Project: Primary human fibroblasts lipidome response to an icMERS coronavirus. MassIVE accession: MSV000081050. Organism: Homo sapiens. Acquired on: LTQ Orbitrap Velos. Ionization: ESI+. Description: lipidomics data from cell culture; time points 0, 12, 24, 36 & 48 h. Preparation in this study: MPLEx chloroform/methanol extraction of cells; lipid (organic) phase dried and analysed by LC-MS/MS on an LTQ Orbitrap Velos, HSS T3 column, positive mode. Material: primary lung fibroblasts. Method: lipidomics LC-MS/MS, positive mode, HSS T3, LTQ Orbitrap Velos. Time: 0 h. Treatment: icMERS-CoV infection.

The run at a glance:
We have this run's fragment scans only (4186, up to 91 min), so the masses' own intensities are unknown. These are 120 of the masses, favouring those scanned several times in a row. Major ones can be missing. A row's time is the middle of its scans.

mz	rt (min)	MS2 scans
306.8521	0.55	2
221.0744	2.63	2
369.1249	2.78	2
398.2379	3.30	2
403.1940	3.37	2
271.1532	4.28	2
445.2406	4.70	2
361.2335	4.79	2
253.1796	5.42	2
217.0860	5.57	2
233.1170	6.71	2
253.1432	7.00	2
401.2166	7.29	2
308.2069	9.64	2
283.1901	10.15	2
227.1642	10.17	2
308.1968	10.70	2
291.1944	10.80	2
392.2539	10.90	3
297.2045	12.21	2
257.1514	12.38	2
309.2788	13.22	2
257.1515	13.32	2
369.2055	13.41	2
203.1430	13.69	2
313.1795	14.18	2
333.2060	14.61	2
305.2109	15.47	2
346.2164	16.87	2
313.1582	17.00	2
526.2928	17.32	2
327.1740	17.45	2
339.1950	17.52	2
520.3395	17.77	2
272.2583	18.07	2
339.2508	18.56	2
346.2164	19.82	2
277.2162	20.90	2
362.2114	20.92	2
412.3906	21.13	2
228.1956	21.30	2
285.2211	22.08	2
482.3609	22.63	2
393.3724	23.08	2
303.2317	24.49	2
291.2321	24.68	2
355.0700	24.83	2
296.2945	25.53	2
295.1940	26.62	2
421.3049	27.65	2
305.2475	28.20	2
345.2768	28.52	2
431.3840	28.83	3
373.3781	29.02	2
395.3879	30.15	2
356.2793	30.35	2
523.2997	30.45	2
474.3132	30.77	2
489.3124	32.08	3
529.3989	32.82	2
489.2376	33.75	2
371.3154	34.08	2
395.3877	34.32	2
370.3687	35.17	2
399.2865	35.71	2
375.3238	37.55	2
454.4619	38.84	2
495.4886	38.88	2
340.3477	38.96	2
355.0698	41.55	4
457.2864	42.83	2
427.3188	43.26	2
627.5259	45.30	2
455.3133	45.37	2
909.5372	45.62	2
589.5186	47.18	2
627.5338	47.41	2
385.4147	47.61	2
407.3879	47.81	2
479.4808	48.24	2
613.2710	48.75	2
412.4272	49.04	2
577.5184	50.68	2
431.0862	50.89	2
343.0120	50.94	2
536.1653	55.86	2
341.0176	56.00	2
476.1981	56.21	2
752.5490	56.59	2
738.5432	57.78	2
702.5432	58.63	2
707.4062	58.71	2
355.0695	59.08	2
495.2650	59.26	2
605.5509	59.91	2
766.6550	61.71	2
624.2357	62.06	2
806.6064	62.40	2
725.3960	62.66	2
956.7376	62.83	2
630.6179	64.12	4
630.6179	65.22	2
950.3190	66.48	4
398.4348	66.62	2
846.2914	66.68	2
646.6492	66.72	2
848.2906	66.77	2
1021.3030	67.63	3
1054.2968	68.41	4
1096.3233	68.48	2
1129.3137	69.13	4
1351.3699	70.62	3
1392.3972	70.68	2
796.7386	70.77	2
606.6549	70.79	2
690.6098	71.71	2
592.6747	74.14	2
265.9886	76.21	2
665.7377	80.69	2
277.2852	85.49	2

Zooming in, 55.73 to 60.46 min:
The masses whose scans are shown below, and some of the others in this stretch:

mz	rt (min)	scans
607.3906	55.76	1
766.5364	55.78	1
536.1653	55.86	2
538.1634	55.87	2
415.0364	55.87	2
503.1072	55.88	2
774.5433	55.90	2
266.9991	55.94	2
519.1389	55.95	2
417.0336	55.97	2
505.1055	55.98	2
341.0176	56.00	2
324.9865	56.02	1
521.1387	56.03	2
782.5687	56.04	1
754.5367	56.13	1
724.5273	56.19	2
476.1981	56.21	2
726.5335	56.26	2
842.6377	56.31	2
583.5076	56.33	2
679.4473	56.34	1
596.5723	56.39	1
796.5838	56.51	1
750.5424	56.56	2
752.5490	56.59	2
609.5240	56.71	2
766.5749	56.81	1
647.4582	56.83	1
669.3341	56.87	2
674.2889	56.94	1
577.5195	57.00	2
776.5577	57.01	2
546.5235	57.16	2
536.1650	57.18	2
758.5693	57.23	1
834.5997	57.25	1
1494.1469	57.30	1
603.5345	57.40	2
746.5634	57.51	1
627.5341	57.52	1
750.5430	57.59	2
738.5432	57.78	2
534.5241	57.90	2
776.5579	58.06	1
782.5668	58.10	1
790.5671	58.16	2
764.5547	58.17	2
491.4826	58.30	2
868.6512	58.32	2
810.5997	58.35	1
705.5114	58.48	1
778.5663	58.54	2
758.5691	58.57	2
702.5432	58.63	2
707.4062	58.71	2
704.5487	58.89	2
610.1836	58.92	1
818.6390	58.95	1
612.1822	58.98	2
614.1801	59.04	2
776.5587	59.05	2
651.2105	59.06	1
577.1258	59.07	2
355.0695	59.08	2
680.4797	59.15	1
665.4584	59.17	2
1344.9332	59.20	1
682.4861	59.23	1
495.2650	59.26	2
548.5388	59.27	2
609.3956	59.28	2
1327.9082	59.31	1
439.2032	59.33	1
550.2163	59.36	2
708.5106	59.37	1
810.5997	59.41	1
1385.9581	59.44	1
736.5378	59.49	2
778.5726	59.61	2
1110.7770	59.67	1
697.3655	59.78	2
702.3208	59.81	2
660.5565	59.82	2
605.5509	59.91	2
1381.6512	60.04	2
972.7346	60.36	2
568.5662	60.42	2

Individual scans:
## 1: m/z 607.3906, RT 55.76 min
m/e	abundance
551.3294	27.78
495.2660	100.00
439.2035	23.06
Likely formula C38H55O4P ([M+H]+, ion C38H56O4P+). Class: Organic phosphoric acids and derivatives.
Peaks: 551.3294: C34H48O4P+; 495.2660: C30H40O4P+; 439.2035: C26H32O4P+
Structure candidates for C38H55O4P [M+H]+, most likely first: 16% CC(C)(C)c1ccc(OP(=O)(Oc2ccc(C(C)(C)C)cc2C(C)(C)C)Oc2ccc(C(C)(C)C)cc2C(C)(C)C)cc1 (in silico); 4% (2-tert-butylphenyl) bis(2,4-ditert-butylphenyl) phosphate, CC(C)(C)c1ccc(OP(=O)(Oc2ccccc2C(C)(C)C)Oc2ccc(C(C)(C)C)cc2C(C)(C)C)c(C(C)(C)C)c1; 80% other

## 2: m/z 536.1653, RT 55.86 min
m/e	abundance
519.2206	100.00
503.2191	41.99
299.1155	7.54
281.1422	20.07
Likely siloxane background ion. A better scan would help confirm this.

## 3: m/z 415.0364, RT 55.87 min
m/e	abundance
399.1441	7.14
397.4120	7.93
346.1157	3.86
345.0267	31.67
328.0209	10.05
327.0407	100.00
Likely inorganic or metal-containing ion. A better scan would help confirm this.

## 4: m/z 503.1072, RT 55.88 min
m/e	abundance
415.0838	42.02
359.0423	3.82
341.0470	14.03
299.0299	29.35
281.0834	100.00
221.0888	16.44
Likely siloxane background ion. A better scan would help confirm this.

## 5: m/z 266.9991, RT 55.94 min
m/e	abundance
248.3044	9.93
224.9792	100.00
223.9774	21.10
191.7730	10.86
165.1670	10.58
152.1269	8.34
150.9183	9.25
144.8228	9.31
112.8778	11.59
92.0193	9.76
Likely inorganic or metal-containing ion.

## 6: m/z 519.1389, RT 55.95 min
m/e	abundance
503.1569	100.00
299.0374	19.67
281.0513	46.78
Likely siloxane background ion. A better scan would help confirm this.

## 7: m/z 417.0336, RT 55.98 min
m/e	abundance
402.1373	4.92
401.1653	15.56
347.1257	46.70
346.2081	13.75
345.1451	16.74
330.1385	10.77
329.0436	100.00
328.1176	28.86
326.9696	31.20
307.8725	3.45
Likely inorganic or metal-containing ion. A better scan would help confirm this.

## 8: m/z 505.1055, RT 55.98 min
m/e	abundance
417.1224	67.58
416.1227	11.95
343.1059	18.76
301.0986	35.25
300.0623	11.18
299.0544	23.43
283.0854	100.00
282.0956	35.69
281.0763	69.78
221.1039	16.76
Likely siloxane background ion. A better scan would help confirm this.

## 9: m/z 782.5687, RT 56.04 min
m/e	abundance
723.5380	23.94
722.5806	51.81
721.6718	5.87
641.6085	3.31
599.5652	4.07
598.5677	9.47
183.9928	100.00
Ion formula probably C44H81NO8P+. Class: Glycerophospholipids.
Peaks: 183.9928: C7H5O4P+•

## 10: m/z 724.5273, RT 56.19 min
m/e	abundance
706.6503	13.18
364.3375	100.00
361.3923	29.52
Composition C41H75NO7P+; not identified further. A better scan would help confirm this. Some main peaks are unassigned, so the spectrum may be mixed.

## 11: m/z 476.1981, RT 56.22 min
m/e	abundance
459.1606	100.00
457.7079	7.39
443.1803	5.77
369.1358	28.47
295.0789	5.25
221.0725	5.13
Likely siloxane background ion. A better scan would help confirm this.

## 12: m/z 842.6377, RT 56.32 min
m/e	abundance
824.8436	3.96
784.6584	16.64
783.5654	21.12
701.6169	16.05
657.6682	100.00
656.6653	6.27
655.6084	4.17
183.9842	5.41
Precursor loses C3H9N to 783.5654, C2H8NO4P to 701.6169.

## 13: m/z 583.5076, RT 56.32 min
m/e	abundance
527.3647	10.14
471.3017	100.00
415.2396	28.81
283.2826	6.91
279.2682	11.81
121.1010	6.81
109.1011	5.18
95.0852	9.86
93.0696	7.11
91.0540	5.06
Fragments with one fitting formula: 121.1010 C9H13+, 109.1011 C8H13+, 95.0852 C7H11+, 93.0696 C7H9+, 91.0540 C7H7+.

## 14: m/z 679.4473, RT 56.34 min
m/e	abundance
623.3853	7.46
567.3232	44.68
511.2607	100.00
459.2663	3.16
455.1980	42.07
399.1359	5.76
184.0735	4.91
Likely formula C42H63O5P ([M+H]+, ion C42H64O5P+).
Peaks: 623.3853: C38H56O5P+; 567.3232: C34H48O5P+; 511.2607: C30H40O5P+; 455.1980: C26H32O5P+; 399.1359: C22H24O5P+

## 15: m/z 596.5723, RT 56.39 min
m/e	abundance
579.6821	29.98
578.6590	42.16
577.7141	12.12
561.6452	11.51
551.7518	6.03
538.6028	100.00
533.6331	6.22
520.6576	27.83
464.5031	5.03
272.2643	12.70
Likely inorganic or metal-containing ion.

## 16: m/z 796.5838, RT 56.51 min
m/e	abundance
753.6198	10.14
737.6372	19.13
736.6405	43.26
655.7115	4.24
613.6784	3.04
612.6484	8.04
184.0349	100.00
Ion formula probably C45H83NO8P+.

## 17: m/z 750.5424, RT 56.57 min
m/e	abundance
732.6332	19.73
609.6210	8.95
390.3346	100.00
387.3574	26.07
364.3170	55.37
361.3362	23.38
Composition C43H77NO7P+; not identified further. A better scan would help confirm this.

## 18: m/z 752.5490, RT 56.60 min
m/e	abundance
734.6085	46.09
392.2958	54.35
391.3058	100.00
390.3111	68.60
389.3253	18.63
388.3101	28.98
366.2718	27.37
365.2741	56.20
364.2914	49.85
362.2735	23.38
Ion formula probably C43H77NO7P+. What was isolated is the M+2 isotope of that ion.

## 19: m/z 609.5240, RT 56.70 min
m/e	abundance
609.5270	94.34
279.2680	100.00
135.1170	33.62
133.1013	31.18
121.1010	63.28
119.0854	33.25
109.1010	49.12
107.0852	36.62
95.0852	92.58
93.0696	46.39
Ion formula probably C41H69O3+. Another ion of the same compound would help confirm this.
Peaks: 609.5270: C41H69O3+ precursor; 279.2680: C19H35O+; 135.1170: C10H15+; 133.1013: C10H13+; 121.1010: C9H13+; 119.0854: C9H11+; 109.1010: C8H13+; 107.0852: C8H11+; 95.0852: C7H11+; 93.0696: C7H9+

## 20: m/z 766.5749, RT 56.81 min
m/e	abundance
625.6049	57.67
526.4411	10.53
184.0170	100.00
Ion formula probably C44H81NO7P+. A better scan would help confirm this.

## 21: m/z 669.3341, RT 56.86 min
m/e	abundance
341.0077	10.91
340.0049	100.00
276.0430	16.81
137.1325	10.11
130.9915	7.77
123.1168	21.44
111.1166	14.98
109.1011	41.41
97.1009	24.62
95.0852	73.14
Fragments with one fitting formula: 137.1325 C10H17+, 123.1168 C9H15+, 111.1166 C8H15+, 109.1011 C8H13+, 97.1009 C7H13+, 95.0852 C7H11+.

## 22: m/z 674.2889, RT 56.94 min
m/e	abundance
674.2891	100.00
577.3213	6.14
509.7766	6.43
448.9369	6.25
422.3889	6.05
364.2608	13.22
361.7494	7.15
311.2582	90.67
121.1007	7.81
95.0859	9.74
Fragments with one fitting formula: 121.1007 C9H13+, 95.0859 C7H11+.

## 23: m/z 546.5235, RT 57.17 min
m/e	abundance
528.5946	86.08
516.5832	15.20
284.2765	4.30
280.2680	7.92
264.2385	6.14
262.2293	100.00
Ion formula probably C36H68NO2+. Some main peaks are unassigned, so the spectrum may be mixed.

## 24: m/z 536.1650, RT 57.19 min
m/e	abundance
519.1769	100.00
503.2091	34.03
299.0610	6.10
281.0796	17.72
Likely siloxane background ion. A better scan would help confirm this.

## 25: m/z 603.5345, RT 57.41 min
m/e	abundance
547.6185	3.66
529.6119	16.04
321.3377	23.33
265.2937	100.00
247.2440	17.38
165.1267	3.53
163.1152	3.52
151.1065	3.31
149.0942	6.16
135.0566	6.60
Ion formula probably C39H71O4+.

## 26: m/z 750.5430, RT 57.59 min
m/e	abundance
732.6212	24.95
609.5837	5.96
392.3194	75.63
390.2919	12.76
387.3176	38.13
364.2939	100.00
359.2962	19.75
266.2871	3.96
Composition C43H77NO7P+; not identified further. A better scan would help confirm this.

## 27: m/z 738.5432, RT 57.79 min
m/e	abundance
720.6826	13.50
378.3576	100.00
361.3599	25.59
Composition C42H77NO7P+; not identified further. A better scan would help confirm this. Some main peaks are unassigned, so the spectrum may be mixed.

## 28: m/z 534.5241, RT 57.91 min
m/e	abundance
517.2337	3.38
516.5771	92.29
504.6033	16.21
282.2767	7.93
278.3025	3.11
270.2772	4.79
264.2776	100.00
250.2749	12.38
Ion formula probably C35H68NO2+. Some main peaks are unassigned, so the spectrum may be mixed.

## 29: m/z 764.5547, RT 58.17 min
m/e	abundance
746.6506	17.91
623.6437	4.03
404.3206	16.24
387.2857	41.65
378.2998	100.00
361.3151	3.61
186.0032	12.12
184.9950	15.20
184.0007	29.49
Ion formula probably C42H80NNaO7P+. Another ion of the same compound would help confirm this.
Peaks: 387.2857: C23H40NaO3+; 378.2998: C23H40NO3+

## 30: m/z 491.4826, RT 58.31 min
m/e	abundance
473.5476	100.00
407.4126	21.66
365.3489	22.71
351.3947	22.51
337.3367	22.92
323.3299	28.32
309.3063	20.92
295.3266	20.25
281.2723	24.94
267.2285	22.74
Ion formula probably C33H63O2+. A better scan would help confirm this. Some main peaks are unassigned, so the spectrum may be mixed.

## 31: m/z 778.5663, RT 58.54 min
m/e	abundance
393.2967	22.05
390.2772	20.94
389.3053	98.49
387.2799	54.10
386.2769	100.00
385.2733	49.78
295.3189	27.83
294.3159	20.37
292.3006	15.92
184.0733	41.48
Ion formula probably C45H79NO7P+. What was isolated is the M+2 isotope of that ion.

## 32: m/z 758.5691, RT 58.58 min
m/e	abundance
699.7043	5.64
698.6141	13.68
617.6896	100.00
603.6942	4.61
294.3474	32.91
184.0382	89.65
Composition C42H81NO8P+; not identified further. A better scan would help confirm this. Some main peaks are unassigned, so the spectrum may be mixed.

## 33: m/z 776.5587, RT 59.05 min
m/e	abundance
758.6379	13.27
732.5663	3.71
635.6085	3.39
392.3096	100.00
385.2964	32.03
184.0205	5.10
Composition C45H79NO7P+; not identified further. A better scan would help confirm this.

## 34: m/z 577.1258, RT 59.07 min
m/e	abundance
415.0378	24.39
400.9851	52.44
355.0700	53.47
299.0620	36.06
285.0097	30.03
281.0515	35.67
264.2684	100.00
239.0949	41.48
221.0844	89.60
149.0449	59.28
Not annotated.

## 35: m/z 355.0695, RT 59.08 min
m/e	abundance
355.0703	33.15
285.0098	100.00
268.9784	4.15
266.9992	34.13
Likely siloxane background ion.

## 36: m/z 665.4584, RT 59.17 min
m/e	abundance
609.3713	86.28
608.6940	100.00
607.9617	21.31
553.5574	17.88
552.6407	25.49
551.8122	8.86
Ion formula probably C42H64O4P+. What was isolated is the M+2 isotope of that ion.

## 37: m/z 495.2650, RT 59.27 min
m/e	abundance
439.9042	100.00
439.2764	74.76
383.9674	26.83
Composition C30H40O4P+; not identified further. A better scan would help confirm this. Some main peaks are unassigned, so the spectrum may be mixed.

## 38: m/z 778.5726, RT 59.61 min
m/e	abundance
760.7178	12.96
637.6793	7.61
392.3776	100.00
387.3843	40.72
Composition C45H81NO7P+; not identified further. A better scan would help confirm this. Some main peaks are unassigned, so the spectrum may be mixed.

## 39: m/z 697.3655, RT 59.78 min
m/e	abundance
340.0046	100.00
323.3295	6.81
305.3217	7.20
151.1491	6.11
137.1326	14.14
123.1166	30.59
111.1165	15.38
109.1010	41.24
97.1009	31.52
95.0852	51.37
Fragments with one fitting formula: 137.1326 C10H17+, 123.1166 C9H15+, 111.1165 C8H15+, 109.1010 C8H13+, 97.1009 C7H13+, 95.0852 C7H11+.

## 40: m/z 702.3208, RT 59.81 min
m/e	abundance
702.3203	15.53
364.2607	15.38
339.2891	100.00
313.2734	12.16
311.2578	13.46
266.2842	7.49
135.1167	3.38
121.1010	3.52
Candidate ion formulas, none certain: C47H44NO5+, score 0.11; C31H54NNaO13P+, score 0.11.

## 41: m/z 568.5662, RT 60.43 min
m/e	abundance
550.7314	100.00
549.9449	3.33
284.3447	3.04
Ion formula probably C36H74NO3+. Some main peaks are unassigned, so the spectrum may be mixed.

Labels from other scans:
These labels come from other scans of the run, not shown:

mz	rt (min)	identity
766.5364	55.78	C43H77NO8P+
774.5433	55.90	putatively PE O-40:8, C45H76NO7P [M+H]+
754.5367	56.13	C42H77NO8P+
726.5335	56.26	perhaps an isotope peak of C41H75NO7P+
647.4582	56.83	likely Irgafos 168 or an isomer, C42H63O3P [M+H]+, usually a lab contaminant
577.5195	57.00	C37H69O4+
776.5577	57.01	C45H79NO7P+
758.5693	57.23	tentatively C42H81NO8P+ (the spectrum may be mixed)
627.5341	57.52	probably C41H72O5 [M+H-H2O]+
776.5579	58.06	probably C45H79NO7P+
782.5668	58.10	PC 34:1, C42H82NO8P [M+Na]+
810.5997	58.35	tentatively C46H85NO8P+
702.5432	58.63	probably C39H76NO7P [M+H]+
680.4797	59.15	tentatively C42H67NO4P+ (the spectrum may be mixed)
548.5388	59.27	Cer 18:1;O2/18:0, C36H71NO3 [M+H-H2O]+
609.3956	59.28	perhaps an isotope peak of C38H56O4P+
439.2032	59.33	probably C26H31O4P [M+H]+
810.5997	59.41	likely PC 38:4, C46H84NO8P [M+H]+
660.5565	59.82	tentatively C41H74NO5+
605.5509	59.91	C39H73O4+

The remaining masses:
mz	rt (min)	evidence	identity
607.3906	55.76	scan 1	probably C38H55O4P [M+H]+
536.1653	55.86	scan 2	probably a siloxane background ion
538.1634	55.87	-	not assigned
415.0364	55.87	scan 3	probably an inorganic or metal-containing ion
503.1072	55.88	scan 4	probably a siloxane background ion
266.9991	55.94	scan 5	probably an inorganic or metal-containing ion
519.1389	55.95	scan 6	probably a siloxane background ion
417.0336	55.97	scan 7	probably an inorganic or metal-containing ion
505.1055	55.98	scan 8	probably a siloxane background ion
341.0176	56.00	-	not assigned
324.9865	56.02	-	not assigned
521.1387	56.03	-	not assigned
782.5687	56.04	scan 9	tentatively C44H81NO8P+
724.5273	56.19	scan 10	probably C41H75NO7P+ (the spectrum may be mixed)
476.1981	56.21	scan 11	probably a siloxane background ion
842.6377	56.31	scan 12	not assigned
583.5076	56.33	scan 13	not assigned
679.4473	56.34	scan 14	probably C42H63O5P [M+H]+
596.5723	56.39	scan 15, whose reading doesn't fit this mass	not assigned
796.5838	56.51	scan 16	tentatively C45H83NO8P+
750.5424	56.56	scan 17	probably C43H77NO7P+
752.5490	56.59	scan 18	perhaps an isotope peak of C43H77NO7P+
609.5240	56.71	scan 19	tentatively C41H69O3+
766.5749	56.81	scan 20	tentatively C44H81NO7P+
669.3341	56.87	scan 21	not assigned
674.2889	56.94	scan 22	not assigned
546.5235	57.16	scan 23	tentatively C36H68NO2+ (the spectrum may be mixed)
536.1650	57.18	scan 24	probably a siloxane background ion
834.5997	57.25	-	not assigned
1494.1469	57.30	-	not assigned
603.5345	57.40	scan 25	tentatively C39H71O4+
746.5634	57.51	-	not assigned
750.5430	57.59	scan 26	probably C43H77NO7P+
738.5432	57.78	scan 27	probably C42H77NO7P+ (the spectrum may be mixed)
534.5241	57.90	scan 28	tentatively C35H68NO2+ (the spectrum may be mixed)
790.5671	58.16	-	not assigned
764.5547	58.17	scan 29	tentatively C42H80NNaO7P+
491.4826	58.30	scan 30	tentatively C33H63O2+ (the spectrum may be mixed)
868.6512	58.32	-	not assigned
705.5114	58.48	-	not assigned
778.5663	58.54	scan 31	perhaps an isotope peak of C45H79NO7P+
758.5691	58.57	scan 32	probably C42H81NO8P+ (the spectrum may be mixed)
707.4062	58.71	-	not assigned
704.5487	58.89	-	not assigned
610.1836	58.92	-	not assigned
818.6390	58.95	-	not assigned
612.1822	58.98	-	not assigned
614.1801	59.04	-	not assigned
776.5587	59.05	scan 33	probably C45H79NO7P+
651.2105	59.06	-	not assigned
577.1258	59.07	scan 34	not assigned
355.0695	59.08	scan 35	probably a siloxane background ion
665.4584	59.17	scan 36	perhaps an isotope peak of C42H64O4P+
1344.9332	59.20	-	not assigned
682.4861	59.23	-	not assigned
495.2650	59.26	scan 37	probably C30H40O4P+ (the spectrum may be mixed)
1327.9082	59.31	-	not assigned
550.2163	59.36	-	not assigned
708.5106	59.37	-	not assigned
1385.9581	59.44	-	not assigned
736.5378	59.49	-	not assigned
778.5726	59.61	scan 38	probably C45H81NO7P+ (the spectrum may be mixed)
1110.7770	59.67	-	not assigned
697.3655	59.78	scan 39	not assigned
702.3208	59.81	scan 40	not assigned
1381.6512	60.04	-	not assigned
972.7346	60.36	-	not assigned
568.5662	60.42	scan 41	tentatively C36H74NO3+ (the spectrum may be mixed)